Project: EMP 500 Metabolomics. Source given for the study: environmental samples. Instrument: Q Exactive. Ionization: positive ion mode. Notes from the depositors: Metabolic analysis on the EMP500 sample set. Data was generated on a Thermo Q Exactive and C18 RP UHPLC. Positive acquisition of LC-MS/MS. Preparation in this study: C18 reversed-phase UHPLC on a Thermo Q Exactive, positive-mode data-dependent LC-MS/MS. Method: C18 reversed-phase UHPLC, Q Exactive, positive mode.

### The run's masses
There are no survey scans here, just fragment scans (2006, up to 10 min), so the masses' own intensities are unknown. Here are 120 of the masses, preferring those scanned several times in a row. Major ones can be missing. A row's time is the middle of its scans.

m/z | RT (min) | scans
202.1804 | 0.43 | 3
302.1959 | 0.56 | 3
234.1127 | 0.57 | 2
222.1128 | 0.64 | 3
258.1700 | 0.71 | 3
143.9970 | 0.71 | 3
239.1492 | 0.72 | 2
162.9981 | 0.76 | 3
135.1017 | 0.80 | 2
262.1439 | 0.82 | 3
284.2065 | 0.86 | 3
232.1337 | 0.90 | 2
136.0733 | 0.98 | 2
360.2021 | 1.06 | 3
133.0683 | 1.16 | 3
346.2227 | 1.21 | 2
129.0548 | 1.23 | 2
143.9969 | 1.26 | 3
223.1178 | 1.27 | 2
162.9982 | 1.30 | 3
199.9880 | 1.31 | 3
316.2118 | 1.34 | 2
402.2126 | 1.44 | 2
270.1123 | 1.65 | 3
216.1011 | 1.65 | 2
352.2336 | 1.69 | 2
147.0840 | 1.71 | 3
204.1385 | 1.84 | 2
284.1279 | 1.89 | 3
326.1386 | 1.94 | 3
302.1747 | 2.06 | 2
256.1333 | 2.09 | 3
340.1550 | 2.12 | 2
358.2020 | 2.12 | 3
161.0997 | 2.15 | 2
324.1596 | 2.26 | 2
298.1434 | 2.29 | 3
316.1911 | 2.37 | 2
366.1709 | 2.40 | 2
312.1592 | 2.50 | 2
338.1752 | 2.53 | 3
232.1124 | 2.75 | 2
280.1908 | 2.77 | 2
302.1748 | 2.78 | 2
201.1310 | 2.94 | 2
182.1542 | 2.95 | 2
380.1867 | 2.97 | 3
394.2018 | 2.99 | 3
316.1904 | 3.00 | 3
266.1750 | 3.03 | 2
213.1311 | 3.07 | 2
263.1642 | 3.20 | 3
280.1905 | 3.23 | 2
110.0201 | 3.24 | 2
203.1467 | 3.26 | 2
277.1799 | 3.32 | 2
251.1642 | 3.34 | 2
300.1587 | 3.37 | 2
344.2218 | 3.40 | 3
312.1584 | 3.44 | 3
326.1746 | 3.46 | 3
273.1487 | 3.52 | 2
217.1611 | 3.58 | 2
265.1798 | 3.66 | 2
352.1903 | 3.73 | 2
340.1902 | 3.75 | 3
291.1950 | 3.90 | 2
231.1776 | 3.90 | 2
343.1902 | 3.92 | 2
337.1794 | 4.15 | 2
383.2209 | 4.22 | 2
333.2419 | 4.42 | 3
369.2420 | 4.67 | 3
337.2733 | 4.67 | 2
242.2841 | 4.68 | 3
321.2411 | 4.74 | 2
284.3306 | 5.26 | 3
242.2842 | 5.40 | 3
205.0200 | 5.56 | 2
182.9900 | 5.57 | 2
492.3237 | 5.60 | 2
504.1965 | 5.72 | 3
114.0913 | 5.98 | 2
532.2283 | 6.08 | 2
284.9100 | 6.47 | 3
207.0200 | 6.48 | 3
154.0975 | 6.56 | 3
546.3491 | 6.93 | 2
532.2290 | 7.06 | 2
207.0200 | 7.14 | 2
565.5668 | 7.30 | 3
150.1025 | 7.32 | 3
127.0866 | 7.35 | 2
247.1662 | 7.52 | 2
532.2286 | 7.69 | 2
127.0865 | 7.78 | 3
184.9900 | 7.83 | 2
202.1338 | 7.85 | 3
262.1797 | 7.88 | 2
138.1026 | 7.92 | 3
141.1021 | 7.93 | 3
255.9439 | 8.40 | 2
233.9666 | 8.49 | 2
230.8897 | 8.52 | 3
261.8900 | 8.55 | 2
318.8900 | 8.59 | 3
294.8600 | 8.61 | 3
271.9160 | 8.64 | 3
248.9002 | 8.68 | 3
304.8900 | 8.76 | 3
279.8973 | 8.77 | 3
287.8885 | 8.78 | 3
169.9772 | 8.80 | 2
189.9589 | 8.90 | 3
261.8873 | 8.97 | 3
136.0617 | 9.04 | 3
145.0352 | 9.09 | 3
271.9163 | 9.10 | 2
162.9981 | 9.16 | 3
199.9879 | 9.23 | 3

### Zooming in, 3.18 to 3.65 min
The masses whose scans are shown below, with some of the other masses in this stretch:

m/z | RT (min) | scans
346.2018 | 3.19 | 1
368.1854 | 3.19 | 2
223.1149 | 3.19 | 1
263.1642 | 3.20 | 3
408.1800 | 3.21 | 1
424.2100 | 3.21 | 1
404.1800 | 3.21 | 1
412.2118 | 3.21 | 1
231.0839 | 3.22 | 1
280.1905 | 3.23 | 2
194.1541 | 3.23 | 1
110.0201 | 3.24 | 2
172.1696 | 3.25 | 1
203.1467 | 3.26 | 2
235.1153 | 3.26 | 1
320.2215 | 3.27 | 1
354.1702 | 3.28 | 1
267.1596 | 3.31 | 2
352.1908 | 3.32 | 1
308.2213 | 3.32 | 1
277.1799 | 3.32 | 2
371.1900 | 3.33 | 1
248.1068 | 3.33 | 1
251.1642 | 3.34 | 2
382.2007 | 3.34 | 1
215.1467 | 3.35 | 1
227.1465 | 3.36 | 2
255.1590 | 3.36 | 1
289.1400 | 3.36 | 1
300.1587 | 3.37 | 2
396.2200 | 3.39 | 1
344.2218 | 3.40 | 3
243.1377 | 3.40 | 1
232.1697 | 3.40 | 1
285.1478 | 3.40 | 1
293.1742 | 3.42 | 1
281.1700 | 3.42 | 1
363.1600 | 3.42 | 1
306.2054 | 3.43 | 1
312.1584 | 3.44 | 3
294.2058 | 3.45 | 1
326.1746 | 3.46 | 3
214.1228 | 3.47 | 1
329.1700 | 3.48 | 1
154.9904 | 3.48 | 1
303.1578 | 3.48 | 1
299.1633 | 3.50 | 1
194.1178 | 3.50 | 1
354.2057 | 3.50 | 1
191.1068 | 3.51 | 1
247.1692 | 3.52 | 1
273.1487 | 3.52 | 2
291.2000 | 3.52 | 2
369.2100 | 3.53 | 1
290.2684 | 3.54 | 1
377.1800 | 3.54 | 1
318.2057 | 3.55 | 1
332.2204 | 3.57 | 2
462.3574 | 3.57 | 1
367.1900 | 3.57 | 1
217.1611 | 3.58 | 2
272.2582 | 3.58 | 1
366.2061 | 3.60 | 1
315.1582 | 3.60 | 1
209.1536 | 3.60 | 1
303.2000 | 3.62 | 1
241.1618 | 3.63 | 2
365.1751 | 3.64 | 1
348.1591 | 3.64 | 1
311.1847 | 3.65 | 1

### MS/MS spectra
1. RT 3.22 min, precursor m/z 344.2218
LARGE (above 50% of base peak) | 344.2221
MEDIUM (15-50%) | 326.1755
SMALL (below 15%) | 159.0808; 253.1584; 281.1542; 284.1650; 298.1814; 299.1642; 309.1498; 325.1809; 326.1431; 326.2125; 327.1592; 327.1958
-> Mass differences fit H2O to 326.2125, C2H7N to 299.1642, C2H6O to 298.1814, C3H9NO2 to 253.1584. Fragments: 299.1642 C19H23O3+, 298.1814 C19H24NO2+, 281.1542 C19H21O2+. Ion formula C21H30NO3+; adduct and structure open.

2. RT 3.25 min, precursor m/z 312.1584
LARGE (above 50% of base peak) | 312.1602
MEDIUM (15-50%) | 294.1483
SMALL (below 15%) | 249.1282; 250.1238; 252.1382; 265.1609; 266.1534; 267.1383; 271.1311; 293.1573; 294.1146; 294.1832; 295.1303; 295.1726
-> Ion formula C19H22NO3+; adduct and structure open. Possibly formed in the source.

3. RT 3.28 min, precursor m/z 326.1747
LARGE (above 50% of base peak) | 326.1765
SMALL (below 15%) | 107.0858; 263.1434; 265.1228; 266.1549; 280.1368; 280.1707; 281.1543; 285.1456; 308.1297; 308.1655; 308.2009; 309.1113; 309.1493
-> Fragment formulas: 309.1493 C20H21O3+, 308.1655 C20H22NO2+, 281.1543 C19H21O2+, 280.1707 C19H22NO+, 266.1549 C18H20NO+, 265.1228 C18H17O2+. Formula only (level 4): ion C20H24NO3+; adduct uncertain.

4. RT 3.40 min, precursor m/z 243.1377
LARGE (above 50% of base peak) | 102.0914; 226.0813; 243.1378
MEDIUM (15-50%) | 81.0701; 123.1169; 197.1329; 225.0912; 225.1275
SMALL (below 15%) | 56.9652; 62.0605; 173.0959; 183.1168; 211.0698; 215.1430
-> Mass differences fit H2O to 225.1275, CO to 215.1430, CH2O2 to 197.1329, C2H4O2 to 183.1168. Assigned ions: 225.1275 C16H17O+, 215.1430 C15H19O+, 197.1329 C15H17+, 183.1168 C14H15+, 123.1169 C9H15+, 81.0701 C6H9+. Ion formula probably C16H19O2+.

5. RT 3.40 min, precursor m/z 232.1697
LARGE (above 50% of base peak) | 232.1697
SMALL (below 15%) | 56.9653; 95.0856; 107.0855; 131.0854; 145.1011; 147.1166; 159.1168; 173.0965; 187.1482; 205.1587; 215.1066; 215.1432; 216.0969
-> Assigned product ions: 215.1432 C15H19O+, 205.1587 C14H21O+, 187.1482 C14H19+, 159.1168 C12H15+, 145.1011 C11H13+, 107.0855 C8H11+. Ion formula C15H22NO+; adduct and structure open.

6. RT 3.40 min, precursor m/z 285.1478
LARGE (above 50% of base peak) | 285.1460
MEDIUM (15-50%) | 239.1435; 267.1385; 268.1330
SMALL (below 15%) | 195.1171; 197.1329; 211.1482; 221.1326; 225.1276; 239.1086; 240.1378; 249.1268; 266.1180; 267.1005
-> Mass differences fit H2O to 267.1385, 2 H2O to 249.1268, CH2O2 to 239.1435, C2H4O2 to 225.1276. Ion formula C16H22NaO3+; adduct and structure open. Another ion of the same compound would help confirm this.

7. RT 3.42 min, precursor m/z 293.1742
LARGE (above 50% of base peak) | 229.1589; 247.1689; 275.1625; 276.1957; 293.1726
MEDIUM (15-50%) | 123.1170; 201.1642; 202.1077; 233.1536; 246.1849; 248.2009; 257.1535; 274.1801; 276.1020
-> Mass differences fit H2O to 275.1625, 2 H2O to 257.1535, CH2O2 to 247.1689, CH2O2 + H2O to 229.1589. By mass alone: 123.1170 C9H15+.

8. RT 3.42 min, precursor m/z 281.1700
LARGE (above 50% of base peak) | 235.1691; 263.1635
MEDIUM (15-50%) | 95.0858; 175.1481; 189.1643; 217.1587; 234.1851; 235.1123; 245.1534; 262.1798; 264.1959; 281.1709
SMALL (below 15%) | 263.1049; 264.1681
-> By mass alone: 95.0858 C7H11+.

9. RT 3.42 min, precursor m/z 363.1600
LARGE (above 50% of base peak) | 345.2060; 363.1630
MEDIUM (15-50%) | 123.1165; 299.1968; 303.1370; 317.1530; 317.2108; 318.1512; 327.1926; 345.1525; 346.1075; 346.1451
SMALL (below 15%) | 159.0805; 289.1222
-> By mass alone: 123.1165 C9H15+.

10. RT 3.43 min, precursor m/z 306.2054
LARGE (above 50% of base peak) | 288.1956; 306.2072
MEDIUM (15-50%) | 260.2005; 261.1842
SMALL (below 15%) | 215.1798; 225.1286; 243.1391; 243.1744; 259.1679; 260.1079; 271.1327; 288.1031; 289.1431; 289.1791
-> Assigned ions: 288.1956 C18H26NO2+, 260.2005 C17H26NO+. Ion formula C18H28NO3+; adduct and structure open.

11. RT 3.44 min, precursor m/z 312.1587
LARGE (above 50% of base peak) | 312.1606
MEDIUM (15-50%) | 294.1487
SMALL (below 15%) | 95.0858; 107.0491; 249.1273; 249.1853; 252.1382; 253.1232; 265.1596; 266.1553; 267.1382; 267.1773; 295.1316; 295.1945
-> Mass differences fit NH3 to 295.1316, H2O to 294.1487, CH3NO to 267.1382, C2H4O2 to 252.1382. Ion formula probably C19H22NO3+. A better scan would help confirm this.

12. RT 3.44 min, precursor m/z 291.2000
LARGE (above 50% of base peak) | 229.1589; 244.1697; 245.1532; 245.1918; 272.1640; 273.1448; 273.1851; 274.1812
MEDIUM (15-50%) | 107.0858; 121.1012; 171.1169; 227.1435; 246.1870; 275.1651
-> Unassigned.

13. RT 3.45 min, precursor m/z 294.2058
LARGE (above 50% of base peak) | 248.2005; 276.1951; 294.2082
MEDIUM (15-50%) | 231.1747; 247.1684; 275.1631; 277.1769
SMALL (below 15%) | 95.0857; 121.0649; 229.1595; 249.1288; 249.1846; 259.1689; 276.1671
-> Peaks explained: 276.1951 C17H26NO2+, 248.2005 C16H26NO+. Ion formula C17H28NO3+; adduct and structure open.

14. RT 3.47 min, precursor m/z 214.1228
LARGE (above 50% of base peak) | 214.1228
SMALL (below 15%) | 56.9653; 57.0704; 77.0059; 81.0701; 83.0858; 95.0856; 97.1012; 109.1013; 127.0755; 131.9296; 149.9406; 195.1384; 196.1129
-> Mass differences fit H2O to 196.1129. Assigned product ions: 196.1129 C14H14N+, 109.1013 C8H13+, 95.0856 C7H11+, 83.0858 C6H11+, 81.0701 C6H9+, 57.0704 C4H9+. C14H16NO+; most likely C14H15NO as [M+H]+. No structure assigned.

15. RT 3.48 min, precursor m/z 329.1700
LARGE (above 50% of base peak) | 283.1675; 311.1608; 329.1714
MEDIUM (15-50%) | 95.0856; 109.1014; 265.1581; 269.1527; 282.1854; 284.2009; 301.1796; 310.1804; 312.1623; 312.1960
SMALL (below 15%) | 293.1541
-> Mass differences fit H2O to 311.1608. By mass alone: 109.1014 C8H13+, 95.0856 C7H11+.

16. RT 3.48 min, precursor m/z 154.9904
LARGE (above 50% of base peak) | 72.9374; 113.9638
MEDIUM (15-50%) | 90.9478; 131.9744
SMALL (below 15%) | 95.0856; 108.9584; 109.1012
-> Likely inorganic or metal-containing ion.

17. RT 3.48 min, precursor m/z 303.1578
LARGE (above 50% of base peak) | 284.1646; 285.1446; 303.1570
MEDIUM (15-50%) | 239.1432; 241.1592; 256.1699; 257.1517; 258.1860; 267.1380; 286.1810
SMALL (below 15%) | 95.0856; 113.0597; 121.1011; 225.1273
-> Mass differences fit 2 H2O to 267.1380, CH2O2 to 257.1517, CH2O2 + H2O to 239.1432. Ion formula probably C16H24NaO4+. A better scan would help confirm this.

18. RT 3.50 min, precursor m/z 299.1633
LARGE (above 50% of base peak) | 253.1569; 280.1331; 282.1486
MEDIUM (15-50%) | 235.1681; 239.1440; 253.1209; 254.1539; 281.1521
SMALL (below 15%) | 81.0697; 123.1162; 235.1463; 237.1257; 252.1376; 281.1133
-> Mass differences fit H2O to 281.1521, CH2O2 to 253.1569, C2H6O to 253.1209, CH2O2 + H2O to 235.1463. By mass alone: 123.1162 C9H15+, 81.0697 C6H9+.

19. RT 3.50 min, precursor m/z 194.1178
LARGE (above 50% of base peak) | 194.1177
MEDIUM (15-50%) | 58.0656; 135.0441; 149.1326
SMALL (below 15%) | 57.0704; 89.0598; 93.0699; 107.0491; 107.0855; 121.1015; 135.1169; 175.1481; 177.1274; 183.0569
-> Fragments: 135.0441 C8H7O2+, 107.0855 C8H11+, 58.0656 C3H8N+. Ion formula C11H16NO2+; adduct and structure open.

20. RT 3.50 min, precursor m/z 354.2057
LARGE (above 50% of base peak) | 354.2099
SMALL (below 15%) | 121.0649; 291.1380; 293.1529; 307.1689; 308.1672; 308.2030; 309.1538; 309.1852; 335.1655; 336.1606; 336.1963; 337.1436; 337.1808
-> Mass differences fit NH3 to 337.1808, H2O to 336.1963, CH3NO to 309.1852. Candidate ion formulas, none certain: C22H28NO3+ 0.90. The first would be C22H27NO3 as [M+H]+. Under C22H28NO3+: fragment formulas: 337.1808 C22H25O3+, 336.1963 C22H26NO2+, 309.1852 C21H25O2+, 291.1380 C20H19O2+.

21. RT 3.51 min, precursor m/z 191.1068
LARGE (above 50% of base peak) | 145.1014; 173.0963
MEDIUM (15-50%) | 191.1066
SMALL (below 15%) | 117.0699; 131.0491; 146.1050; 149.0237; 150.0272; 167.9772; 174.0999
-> Mass differences fit H2O to 173.0963, CH2O2 to 145.1014. Fragment formulas: 173.0963 C12H13O+, 145.1014 C11H13+, 131.0491 C9H7O+, 117.0699 C9H9+. [M+H]+ of C12H14O2, probably Butylphthalide, CCCCC1OC(=O)c2ccccc21. Class: Benzofurans.
Structure candidates for C12H14O2 [M+H]+, most likely first: Butylphthalide, CCCCC1OC(=O)c2ccccc21: 0.73 | other: 0.27

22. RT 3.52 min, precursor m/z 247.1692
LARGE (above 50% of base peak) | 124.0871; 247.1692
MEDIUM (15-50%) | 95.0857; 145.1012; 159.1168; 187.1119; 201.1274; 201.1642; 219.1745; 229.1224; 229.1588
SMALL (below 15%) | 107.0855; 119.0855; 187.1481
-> Mass differences fit H2O to 229.1588, CO to 219.1745, CH2O2 to 201.1642, C2H6O to 201.1274. Fragments: 219.1745 C15H23O+, 201.1642 C15H21+, 201.1274 C14H17O+, 145.1012 C11H13+. Ion formula C16H23O2+; adduct and structure open.

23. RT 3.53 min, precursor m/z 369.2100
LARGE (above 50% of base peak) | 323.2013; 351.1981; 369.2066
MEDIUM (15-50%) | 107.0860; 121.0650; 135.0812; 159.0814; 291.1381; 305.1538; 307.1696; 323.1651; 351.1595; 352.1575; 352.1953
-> Mass differences fit H2O to 351.1981. By mass alone: 135.0812 C9H11O+, 107.0860 C8H11+.

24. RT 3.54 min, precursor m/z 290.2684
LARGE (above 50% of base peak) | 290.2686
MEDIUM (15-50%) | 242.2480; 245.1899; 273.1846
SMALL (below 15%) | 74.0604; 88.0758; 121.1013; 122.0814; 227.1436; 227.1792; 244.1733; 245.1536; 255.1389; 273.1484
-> Fragments: 242.2480 C15H32NO+, 122.0814 C4H12NO3+, 88.0758 C4H10NO+, 74.0604 C3H8NO+. Ion formula probably C16H36NO3+.

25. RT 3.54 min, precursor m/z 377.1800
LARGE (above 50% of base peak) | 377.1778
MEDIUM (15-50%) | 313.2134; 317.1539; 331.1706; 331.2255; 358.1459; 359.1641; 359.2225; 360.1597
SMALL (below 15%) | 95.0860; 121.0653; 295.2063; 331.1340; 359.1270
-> By mass alone: 121.0653 C8H9O+, 95.0860 C7H11+.

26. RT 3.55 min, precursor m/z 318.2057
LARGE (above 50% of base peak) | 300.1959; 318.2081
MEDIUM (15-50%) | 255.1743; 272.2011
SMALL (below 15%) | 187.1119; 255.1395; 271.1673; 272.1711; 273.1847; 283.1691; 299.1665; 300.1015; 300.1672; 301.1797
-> Fragments: 300.1959 C19H26NO2+, 272.2011 C18H26NO+, 255.1743 C18H23O+. Ion formula C19H28NO3+; adduct and structure open.

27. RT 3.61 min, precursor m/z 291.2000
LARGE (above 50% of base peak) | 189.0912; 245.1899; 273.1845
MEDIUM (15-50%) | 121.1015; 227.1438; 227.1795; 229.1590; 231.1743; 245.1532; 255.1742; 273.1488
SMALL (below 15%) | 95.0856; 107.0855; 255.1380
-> Unassigned.

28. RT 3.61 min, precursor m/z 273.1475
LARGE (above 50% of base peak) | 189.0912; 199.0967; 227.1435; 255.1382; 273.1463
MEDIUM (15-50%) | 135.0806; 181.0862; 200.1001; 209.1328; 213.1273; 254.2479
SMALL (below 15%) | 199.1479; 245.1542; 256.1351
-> Mass differences fit H2O to 255.1382, C2H4O2 to 213.1273, C2H2O3 to 199.1479.

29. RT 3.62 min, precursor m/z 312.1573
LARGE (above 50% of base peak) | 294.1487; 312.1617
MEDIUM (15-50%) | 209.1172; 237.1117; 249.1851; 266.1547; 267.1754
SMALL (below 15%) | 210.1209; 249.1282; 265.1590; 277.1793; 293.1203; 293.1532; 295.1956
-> No confident match or formula.

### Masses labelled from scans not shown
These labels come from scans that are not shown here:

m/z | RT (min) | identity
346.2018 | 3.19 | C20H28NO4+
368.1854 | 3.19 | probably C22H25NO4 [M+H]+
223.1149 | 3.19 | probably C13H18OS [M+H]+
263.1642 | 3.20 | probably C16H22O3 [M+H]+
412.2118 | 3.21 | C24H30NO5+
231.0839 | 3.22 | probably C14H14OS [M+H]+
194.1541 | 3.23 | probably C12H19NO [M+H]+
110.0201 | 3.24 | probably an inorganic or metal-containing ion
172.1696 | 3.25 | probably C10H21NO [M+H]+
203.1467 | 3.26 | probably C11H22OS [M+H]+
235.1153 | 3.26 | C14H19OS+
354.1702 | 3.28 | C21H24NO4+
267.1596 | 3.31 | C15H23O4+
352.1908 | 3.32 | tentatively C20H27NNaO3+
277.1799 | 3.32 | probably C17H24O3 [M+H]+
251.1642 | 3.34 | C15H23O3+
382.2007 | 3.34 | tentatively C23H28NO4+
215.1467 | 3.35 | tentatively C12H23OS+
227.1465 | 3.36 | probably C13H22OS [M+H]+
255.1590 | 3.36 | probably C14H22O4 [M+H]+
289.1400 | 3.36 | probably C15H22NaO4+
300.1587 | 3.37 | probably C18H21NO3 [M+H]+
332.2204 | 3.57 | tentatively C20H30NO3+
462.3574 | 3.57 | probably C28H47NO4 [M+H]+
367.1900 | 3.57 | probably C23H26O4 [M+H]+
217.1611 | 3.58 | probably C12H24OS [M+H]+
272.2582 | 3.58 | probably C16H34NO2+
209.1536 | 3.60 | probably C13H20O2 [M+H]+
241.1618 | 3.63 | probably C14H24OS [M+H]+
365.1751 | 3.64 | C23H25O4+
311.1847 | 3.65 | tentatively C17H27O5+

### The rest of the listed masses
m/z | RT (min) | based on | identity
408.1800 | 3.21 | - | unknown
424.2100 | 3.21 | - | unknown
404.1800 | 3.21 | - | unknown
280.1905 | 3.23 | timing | probably [M+NH4]+ of the molecule that gives 263.1642 (C16H22O3)
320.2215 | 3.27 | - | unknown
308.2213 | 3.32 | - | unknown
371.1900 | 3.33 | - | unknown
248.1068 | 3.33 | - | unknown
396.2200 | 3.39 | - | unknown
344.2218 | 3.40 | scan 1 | C21H30NO3+
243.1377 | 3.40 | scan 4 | tentatively C16H19O2+
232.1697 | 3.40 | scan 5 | C15H22NO+
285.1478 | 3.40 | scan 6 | probably C16H22NaO3+
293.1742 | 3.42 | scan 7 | unknown
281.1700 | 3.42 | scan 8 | unknown
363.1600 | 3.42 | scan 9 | unknown
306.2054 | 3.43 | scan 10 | C18H28NO3+
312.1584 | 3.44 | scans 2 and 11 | probably C19H22NO3+
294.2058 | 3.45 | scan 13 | C17H28NO3+
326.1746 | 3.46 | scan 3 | C20H24NO3+
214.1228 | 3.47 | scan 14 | probably C14H15NO [M+H]+
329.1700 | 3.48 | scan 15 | unknown
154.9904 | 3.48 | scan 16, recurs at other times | probably an inorganic or metal-containing ion (perhaps background, or a peak's tail)
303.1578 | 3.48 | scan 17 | tentatively C16H24NaO4+
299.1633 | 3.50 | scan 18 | unknown
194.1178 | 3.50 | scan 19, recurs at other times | C11H16NO2+ (perhaps background, or a peak's tail)
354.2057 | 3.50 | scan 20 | unknown
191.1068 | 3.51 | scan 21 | likely Butylphthalide, C12H14O2 [M+H]+
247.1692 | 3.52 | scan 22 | C16H23O2+
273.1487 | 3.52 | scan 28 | unknown
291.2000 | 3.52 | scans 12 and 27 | unknown
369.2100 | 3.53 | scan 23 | unknown
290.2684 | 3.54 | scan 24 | tentatively C16H36NO3+
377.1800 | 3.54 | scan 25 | unknown
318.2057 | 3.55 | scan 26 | C19H28NO3+
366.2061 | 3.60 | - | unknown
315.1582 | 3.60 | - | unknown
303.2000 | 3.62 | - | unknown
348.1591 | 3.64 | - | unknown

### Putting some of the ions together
- At 3.20 min, 2 masses probably come from one molecule, C16H22O3: 263.1642 [M+H]+ and 280.1905 [M+NH4]+.